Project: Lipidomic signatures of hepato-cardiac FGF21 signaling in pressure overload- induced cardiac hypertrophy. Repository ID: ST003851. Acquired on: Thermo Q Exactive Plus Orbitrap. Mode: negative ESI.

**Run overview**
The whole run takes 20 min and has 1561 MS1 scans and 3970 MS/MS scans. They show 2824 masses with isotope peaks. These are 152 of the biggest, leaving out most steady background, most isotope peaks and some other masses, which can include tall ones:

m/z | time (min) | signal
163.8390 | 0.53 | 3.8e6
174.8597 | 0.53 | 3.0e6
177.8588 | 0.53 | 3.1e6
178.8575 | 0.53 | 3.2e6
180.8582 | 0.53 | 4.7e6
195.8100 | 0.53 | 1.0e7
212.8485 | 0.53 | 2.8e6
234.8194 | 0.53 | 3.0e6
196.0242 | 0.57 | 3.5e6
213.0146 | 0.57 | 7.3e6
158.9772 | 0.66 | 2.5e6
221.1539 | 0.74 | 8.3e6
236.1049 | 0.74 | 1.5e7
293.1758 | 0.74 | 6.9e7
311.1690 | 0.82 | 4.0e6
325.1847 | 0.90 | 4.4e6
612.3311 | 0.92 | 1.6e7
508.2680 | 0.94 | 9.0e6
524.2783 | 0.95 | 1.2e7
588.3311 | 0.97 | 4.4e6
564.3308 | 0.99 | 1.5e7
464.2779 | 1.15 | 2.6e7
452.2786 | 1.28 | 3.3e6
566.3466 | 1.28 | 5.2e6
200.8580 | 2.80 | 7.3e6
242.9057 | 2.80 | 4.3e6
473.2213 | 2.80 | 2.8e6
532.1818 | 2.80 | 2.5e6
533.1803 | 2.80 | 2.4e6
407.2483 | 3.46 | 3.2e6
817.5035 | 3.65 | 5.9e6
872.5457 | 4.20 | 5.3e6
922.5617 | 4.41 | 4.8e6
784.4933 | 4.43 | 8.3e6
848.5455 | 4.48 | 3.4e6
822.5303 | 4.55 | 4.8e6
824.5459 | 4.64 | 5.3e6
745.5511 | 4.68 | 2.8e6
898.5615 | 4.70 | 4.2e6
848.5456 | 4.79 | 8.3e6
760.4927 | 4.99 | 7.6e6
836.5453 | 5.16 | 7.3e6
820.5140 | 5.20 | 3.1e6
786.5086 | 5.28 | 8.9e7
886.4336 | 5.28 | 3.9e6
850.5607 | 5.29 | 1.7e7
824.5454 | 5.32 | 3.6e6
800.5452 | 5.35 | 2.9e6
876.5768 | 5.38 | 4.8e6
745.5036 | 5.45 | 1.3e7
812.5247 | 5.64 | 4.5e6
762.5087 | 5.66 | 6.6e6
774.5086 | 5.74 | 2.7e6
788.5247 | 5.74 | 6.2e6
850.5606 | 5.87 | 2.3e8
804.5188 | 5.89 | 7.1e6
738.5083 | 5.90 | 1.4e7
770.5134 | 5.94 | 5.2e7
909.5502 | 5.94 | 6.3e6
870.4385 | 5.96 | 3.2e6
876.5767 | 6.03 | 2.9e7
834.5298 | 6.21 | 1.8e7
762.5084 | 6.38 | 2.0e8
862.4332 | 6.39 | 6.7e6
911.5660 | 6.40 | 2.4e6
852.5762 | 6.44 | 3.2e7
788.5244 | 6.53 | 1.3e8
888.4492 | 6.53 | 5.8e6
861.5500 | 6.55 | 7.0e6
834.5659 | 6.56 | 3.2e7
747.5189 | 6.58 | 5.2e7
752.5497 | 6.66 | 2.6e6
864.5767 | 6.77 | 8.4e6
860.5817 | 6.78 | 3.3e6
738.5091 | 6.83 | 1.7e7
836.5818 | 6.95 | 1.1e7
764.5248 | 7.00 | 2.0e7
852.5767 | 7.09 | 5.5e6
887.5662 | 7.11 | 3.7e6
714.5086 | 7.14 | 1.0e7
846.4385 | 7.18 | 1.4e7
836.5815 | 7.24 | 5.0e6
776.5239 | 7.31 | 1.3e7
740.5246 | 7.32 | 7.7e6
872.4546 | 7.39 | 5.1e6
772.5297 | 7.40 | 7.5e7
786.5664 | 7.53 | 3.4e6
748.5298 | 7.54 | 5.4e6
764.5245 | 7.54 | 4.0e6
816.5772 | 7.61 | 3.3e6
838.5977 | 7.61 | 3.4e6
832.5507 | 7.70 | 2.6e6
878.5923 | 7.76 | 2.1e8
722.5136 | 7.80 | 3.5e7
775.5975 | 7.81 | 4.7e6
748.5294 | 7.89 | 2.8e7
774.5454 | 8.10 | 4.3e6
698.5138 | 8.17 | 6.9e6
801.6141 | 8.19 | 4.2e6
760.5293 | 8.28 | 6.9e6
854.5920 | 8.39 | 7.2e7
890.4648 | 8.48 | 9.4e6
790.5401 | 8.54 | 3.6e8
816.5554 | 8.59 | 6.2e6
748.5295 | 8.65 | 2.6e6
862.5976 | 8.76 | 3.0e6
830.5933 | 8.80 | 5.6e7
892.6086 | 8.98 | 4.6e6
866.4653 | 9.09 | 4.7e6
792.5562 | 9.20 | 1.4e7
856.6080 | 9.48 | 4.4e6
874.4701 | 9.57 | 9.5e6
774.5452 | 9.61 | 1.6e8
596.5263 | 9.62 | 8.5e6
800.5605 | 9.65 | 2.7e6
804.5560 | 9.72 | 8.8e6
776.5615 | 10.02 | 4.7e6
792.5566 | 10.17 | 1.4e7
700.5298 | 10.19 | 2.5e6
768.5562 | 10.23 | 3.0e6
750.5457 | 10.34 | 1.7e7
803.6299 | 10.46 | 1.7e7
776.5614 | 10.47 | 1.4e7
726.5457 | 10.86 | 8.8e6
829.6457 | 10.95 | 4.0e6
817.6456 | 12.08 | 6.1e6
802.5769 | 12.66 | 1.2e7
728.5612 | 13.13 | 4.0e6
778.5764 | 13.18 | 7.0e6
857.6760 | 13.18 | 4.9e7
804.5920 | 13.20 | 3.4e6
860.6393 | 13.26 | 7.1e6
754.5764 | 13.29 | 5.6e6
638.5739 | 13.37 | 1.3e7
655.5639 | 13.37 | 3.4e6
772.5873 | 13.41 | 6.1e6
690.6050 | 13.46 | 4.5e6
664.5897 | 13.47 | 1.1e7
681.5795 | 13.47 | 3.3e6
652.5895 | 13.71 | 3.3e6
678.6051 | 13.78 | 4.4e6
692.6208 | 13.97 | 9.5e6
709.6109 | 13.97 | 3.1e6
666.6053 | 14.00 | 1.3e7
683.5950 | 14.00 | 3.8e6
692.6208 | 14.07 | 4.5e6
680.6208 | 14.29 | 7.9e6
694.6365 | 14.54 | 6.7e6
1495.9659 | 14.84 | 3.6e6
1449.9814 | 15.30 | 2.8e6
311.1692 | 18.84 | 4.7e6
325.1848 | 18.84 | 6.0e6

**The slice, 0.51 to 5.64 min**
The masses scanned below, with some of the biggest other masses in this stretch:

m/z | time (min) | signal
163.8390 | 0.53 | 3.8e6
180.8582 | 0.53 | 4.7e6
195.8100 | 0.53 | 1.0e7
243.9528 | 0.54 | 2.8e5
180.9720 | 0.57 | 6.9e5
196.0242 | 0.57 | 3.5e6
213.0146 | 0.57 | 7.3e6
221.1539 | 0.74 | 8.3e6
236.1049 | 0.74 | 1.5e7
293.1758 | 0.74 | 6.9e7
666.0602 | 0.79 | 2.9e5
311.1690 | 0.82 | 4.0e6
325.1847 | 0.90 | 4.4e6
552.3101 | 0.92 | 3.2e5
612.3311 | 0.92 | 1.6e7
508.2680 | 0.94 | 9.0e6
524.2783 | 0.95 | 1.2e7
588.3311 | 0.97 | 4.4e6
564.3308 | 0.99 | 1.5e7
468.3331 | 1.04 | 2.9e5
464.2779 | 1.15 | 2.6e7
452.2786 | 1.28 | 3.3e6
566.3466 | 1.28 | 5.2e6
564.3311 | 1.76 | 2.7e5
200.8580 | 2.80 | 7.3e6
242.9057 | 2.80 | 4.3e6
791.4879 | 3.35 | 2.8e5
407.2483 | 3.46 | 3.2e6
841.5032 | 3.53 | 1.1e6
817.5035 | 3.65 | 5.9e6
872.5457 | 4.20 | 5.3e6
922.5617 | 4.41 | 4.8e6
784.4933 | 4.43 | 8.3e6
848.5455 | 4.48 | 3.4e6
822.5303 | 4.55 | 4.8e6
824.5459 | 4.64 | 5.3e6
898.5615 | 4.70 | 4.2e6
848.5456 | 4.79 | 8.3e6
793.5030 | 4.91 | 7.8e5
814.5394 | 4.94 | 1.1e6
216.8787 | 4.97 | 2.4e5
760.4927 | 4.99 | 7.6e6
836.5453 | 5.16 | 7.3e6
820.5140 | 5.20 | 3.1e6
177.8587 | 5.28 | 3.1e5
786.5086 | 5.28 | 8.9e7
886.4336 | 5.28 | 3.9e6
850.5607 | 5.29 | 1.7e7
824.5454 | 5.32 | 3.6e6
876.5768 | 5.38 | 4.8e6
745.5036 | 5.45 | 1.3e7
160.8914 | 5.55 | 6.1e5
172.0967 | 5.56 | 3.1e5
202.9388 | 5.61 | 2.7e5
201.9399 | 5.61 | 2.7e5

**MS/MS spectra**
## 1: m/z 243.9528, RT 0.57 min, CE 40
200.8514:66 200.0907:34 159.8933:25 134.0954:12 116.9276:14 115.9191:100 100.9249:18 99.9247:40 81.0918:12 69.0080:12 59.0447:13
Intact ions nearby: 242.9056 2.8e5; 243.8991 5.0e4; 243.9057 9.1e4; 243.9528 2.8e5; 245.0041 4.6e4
Likely inorganic or metal-containing ion. (p = 0.65)

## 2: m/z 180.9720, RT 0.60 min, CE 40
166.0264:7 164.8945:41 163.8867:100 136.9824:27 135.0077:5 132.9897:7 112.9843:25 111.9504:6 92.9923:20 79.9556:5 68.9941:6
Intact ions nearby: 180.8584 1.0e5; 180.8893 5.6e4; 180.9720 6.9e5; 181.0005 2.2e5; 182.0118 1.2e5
Likely inorganic or metal-containing ion. (p = 0.65)

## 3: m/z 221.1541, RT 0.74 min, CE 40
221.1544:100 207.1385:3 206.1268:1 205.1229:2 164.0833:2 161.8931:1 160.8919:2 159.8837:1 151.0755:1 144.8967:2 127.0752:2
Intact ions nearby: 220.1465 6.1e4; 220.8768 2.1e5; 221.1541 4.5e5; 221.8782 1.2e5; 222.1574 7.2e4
Ion formula C14H21O2-; adduct and structure open. Possibly formed in the source. (p = 0.98).
Fragment ions: 151.0755 = C9H11O2- loss of C5H10 | 164.0833 = C10H12O2-• | 205.1229 = C13H17O2- loss of CH4 | 207.1385 = C13H19O2- loss of CH2 | 221.1544 = C14H21O2- precursor

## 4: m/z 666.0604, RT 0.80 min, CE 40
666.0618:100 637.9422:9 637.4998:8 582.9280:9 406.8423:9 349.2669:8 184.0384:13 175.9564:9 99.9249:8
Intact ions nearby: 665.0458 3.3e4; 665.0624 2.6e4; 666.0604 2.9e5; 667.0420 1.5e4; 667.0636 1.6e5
Likely inorganic or metal-containing ion. (p = 0.65)

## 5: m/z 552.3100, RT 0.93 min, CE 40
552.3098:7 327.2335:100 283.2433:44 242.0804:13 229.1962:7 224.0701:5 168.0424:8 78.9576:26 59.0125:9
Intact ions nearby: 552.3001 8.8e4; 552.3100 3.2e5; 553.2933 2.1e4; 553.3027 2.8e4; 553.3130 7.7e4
Ion C29H47NO7P-, likely [M-H]- of C29H48NO7P; structure open. (p = 0.97). Likely class: Glycerophospholipids.
Structure candidates for C29H48NO7P [M-H]-, most likely first: CCC=CCC=CCC=CCC=CCC=CCC=CCCC(=O)OCC(O)COP(=O)(O)OCCN(C)C (in silico) 13% | none of these 87%
Fragment ions: 168.0424 = C4H11NO4P- | 224.0701 = C7H15NO5P- | 229.1962 = C17H25- | 242.0804 = C7H17NO6P- | 283.2433 = C21H31- | 327.2335 = C22H31O2- | 552.3098 = C29H47NO7P- precursor

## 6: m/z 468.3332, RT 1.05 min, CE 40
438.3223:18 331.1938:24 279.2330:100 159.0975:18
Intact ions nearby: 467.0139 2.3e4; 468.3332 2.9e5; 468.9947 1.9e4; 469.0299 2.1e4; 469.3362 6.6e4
Ion formula C26H46NO6-; adduct and structure open. (p = 0.92). Likely class: Fatty Acyls.
Fragment ions: 279.2330 = C18H31O2- loss of C8H15NO4 | 438.3223 = C25H44NO5- loss of CH2O

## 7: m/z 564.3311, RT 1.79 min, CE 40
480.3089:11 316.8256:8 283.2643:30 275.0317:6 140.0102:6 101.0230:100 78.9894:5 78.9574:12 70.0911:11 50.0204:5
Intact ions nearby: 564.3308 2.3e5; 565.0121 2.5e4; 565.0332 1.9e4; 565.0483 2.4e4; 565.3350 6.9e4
Not annotated.

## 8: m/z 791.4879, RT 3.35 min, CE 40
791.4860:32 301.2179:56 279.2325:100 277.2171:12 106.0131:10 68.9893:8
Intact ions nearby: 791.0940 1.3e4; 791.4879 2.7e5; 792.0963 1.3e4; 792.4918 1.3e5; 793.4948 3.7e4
Ion C44H72O10P-, likely [M-H]- of C44H73O10P; structure open. (p = 0.98). Likely class: Glycerophospholipids.
Fragment ions: 277.2171 = C18H29O2- | 279.2325 = C18H31O2- | 301.2179 = C20H29O2- | 791.4860 = C44H72O10P- precursor

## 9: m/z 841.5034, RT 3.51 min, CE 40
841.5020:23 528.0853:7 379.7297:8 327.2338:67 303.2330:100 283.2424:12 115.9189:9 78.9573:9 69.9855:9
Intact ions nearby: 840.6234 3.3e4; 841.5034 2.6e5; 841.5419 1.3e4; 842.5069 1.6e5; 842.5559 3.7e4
Ion formula C48H74O10P-; adduct and structure open. (p = 1.00). Likely class: Glycerophospholipids.
Fragment ions: 283.2424 = C21H31- | 303.2330 = C20H31O2- | 327.2338 = C22H31O2- | 841.5020 = C48H74O10P- precursor

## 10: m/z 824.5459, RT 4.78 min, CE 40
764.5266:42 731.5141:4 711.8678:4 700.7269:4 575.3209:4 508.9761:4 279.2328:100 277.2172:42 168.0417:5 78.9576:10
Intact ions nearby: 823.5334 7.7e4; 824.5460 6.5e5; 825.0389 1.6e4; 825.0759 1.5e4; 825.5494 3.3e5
PC 18:2_18:3, C44H78NO8P, [M+HCOO]-; phosphatidylcholine by its class-specific fragments.
Fragment ions: 277.2172 = C18H29O2- | 279.2328 = C18H31O2-

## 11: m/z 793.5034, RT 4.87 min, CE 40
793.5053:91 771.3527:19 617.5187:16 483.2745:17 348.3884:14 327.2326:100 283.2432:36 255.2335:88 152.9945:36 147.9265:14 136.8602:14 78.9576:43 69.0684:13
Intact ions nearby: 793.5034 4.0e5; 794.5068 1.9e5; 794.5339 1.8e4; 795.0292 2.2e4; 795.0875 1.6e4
PG 16:0_22:6, C44H75O10P, [M-H]-; phosphatidylglycerol (or its isomer BMP) by its class-specific fragments.
Fragment ions: 255.2335 = C16H31O2- | 283.2432 = C21H31- | 327.2326 = C22H31O2- | 483.2745 = C29H39O6- | 793.5053 = C44H74O10P- precursor

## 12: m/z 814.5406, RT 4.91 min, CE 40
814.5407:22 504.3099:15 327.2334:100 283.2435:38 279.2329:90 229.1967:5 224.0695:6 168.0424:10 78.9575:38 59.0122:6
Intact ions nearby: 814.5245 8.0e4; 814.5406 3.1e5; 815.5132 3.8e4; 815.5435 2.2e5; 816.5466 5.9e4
Ion C47H77NO8P-, likely [M-H]- of C47H78NO8P; structure open. (p = 0.99). Likely class: Glycerophospholipids.
Fragment ions: 168.0424 = C4H11NO4P- | 224.0695 = C7H15NO5P- | 229.1967 = C17H25- | 279.2329 = C18H31O2- | 283.2435 = C21H31- | 327.2334 = C22H31O2- | 814.5407 = C47H77NO8P- precursor

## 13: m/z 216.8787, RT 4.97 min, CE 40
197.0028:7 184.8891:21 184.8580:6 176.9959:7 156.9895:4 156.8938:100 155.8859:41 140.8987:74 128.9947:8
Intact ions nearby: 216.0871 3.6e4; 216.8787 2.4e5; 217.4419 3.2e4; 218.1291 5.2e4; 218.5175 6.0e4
Likely inorganic or metal-containing ion. (p = 0.80)

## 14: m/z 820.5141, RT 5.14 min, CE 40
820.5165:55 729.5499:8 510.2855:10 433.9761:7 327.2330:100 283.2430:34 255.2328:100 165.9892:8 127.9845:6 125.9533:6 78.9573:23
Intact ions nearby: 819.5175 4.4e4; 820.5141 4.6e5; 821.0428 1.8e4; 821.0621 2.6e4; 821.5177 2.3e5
Ion C45H75NO10P-, likely [M-H]- of C45H76NO10P; structure open. (p = 0.75). Likely class: Glycerophospholipids.
Fragment ions: 255.2328 = C16H31O2- | 283.2430 = C21H31- | 327.2330 = C22H31O2- | 510.2855 = C30H40NO6- | 820.5165 = C45H75NO10P- precursor

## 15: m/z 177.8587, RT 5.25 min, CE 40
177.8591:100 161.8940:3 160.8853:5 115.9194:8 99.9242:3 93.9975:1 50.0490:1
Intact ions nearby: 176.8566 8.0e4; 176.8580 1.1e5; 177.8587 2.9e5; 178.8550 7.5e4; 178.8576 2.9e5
Likely inorganic or metal-containing ion. (p = 0.80)

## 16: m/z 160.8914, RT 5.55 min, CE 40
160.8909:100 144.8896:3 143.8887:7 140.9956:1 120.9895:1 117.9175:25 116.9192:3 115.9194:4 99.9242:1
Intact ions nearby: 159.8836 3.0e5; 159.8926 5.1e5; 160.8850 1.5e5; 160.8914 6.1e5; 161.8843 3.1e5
Likely inorganic or metal-containing ion. (p = 0.80)

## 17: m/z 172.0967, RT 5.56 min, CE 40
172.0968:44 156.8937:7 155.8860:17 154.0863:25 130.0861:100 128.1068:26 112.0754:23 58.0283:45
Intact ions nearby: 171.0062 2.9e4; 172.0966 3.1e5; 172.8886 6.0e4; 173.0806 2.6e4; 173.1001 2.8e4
Ion formula probably C8H14NO3-.

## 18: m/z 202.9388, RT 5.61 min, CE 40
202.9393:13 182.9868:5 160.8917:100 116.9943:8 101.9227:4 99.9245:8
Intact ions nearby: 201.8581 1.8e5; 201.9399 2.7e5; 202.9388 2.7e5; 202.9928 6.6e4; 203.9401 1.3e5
Likely inorganic or metal-containing ion. (p = 0.80)

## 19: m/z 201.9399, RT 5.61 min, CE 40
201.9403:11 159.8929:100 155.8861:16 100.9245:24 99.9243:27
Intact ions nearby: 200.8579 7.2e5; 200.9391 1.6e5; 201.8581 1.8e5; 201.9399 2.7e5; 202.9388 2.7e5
Likely inorganic or metal-containing ion. (p = 0.80)

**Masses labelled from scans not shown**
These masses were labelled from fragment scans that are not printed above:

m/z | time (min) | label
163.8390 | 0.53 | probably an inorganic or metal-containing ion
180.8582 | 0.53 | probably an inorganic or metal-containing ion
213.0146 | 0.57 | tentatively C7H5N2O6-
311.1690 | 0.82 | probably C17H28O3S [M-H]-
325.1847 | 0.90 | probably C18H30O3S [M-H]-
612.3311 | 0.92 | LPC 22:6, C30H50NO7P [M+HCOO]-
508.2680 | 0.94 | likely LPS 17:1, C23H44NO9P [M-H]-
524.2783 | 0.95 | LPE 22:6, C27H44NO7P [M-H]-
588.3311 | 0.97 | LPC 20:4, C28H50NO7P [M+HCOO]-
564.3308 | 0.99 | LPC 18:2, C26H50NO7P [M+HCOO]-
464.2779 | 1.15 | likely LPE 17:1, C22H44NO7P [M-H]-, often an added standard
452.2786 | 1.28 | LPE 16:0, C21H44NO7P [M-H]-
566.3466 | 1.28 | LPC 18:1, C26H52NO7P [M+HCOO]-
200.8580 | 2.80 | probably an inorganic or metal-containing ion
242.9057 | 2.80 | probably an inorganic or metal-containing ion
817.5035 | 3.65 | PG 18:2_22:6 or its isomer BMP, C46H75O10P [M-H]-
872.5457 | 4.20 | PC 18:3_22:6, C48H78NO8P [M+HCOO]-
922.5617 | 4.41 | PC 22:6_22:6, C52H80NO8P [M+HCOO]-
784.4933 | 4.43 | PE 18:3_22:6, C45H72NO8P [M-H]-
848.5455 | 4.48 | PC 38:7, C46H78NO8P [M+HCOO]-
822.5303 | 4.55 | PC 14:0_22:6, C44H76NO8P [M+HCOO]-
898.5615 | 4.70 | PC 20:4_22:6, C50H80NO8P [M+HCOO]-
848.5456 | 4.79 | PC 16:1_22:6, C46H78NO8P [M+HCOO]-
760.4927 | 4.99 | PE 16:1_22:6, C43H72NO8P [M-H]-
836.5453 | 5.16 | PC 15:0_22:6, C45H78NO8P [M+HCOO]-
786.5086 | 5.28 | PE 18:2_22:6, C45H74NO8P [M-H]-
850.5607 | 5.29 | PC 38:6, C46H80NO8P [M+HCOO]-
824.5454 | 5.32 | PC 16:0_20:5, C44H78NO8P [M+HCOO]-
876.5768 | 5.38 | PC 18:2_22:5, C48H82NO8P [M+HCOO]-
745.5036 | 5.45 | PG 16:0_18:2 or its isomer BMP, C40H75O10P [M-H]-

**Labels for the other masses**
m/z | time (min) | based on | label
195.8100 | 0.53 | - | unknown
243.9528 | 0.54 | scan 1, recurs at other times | probably an inorganic or metal-containing ion (perhaps background, or a peak's tail)
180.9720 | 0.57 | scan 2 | probably an inorganic or metal-containing ion
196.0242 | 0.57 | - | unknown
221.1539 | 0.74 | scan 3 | probably C14H21O2-
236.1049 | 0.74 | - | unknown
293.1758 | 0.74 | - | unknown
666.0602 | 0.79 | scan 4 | probably an inorganic or metal-containing ion
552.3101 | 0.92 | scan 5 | probably C29H48NO7P [M-H]-
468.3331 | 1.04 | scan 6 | C26H46NO6-
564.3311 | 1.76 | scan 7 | unknown
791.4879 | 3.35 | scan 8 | probably C44H73O10P [M-H]-
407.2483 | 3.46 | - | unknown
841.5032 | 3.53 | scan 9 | C48H74O10P-
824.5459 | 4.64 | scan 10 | PC 18:2_18:3, C44H78NO8P [M+HCOO]-
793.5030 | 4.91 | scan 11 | PG 16:0_22:6 or its isomer BMP, C44H75O10P [M-H]-
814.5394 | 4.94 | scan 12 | probably C47H78NO8P [M-H]-
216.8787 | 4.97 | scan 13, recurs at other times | probably an inorganic or metal-containing ion (perhaps background, or a peak's tail)
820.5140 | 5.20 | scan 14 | probably C45H76NO10P [M-H]-
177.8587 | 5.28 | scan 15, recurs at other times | probably an inorganic or metal-containing ion (perhaps background, or a peak's tail)
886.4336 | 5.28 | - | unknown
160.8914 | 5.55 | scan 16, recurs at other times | probably an inorganic or metal-containing ion (perhaps background, or a peak's tail)
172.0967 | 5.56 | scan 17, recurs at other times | tentatively C8H14NO3- (perhaps background, or a peak's tail)
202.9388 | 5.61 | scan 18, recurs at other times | probably an inorganic or metal-containing ion (perhaps background, or a peak's tail)
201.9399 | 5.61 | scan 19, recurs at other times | probably an inorganic or metal-containing ion (perhaps background, or a peak's tail)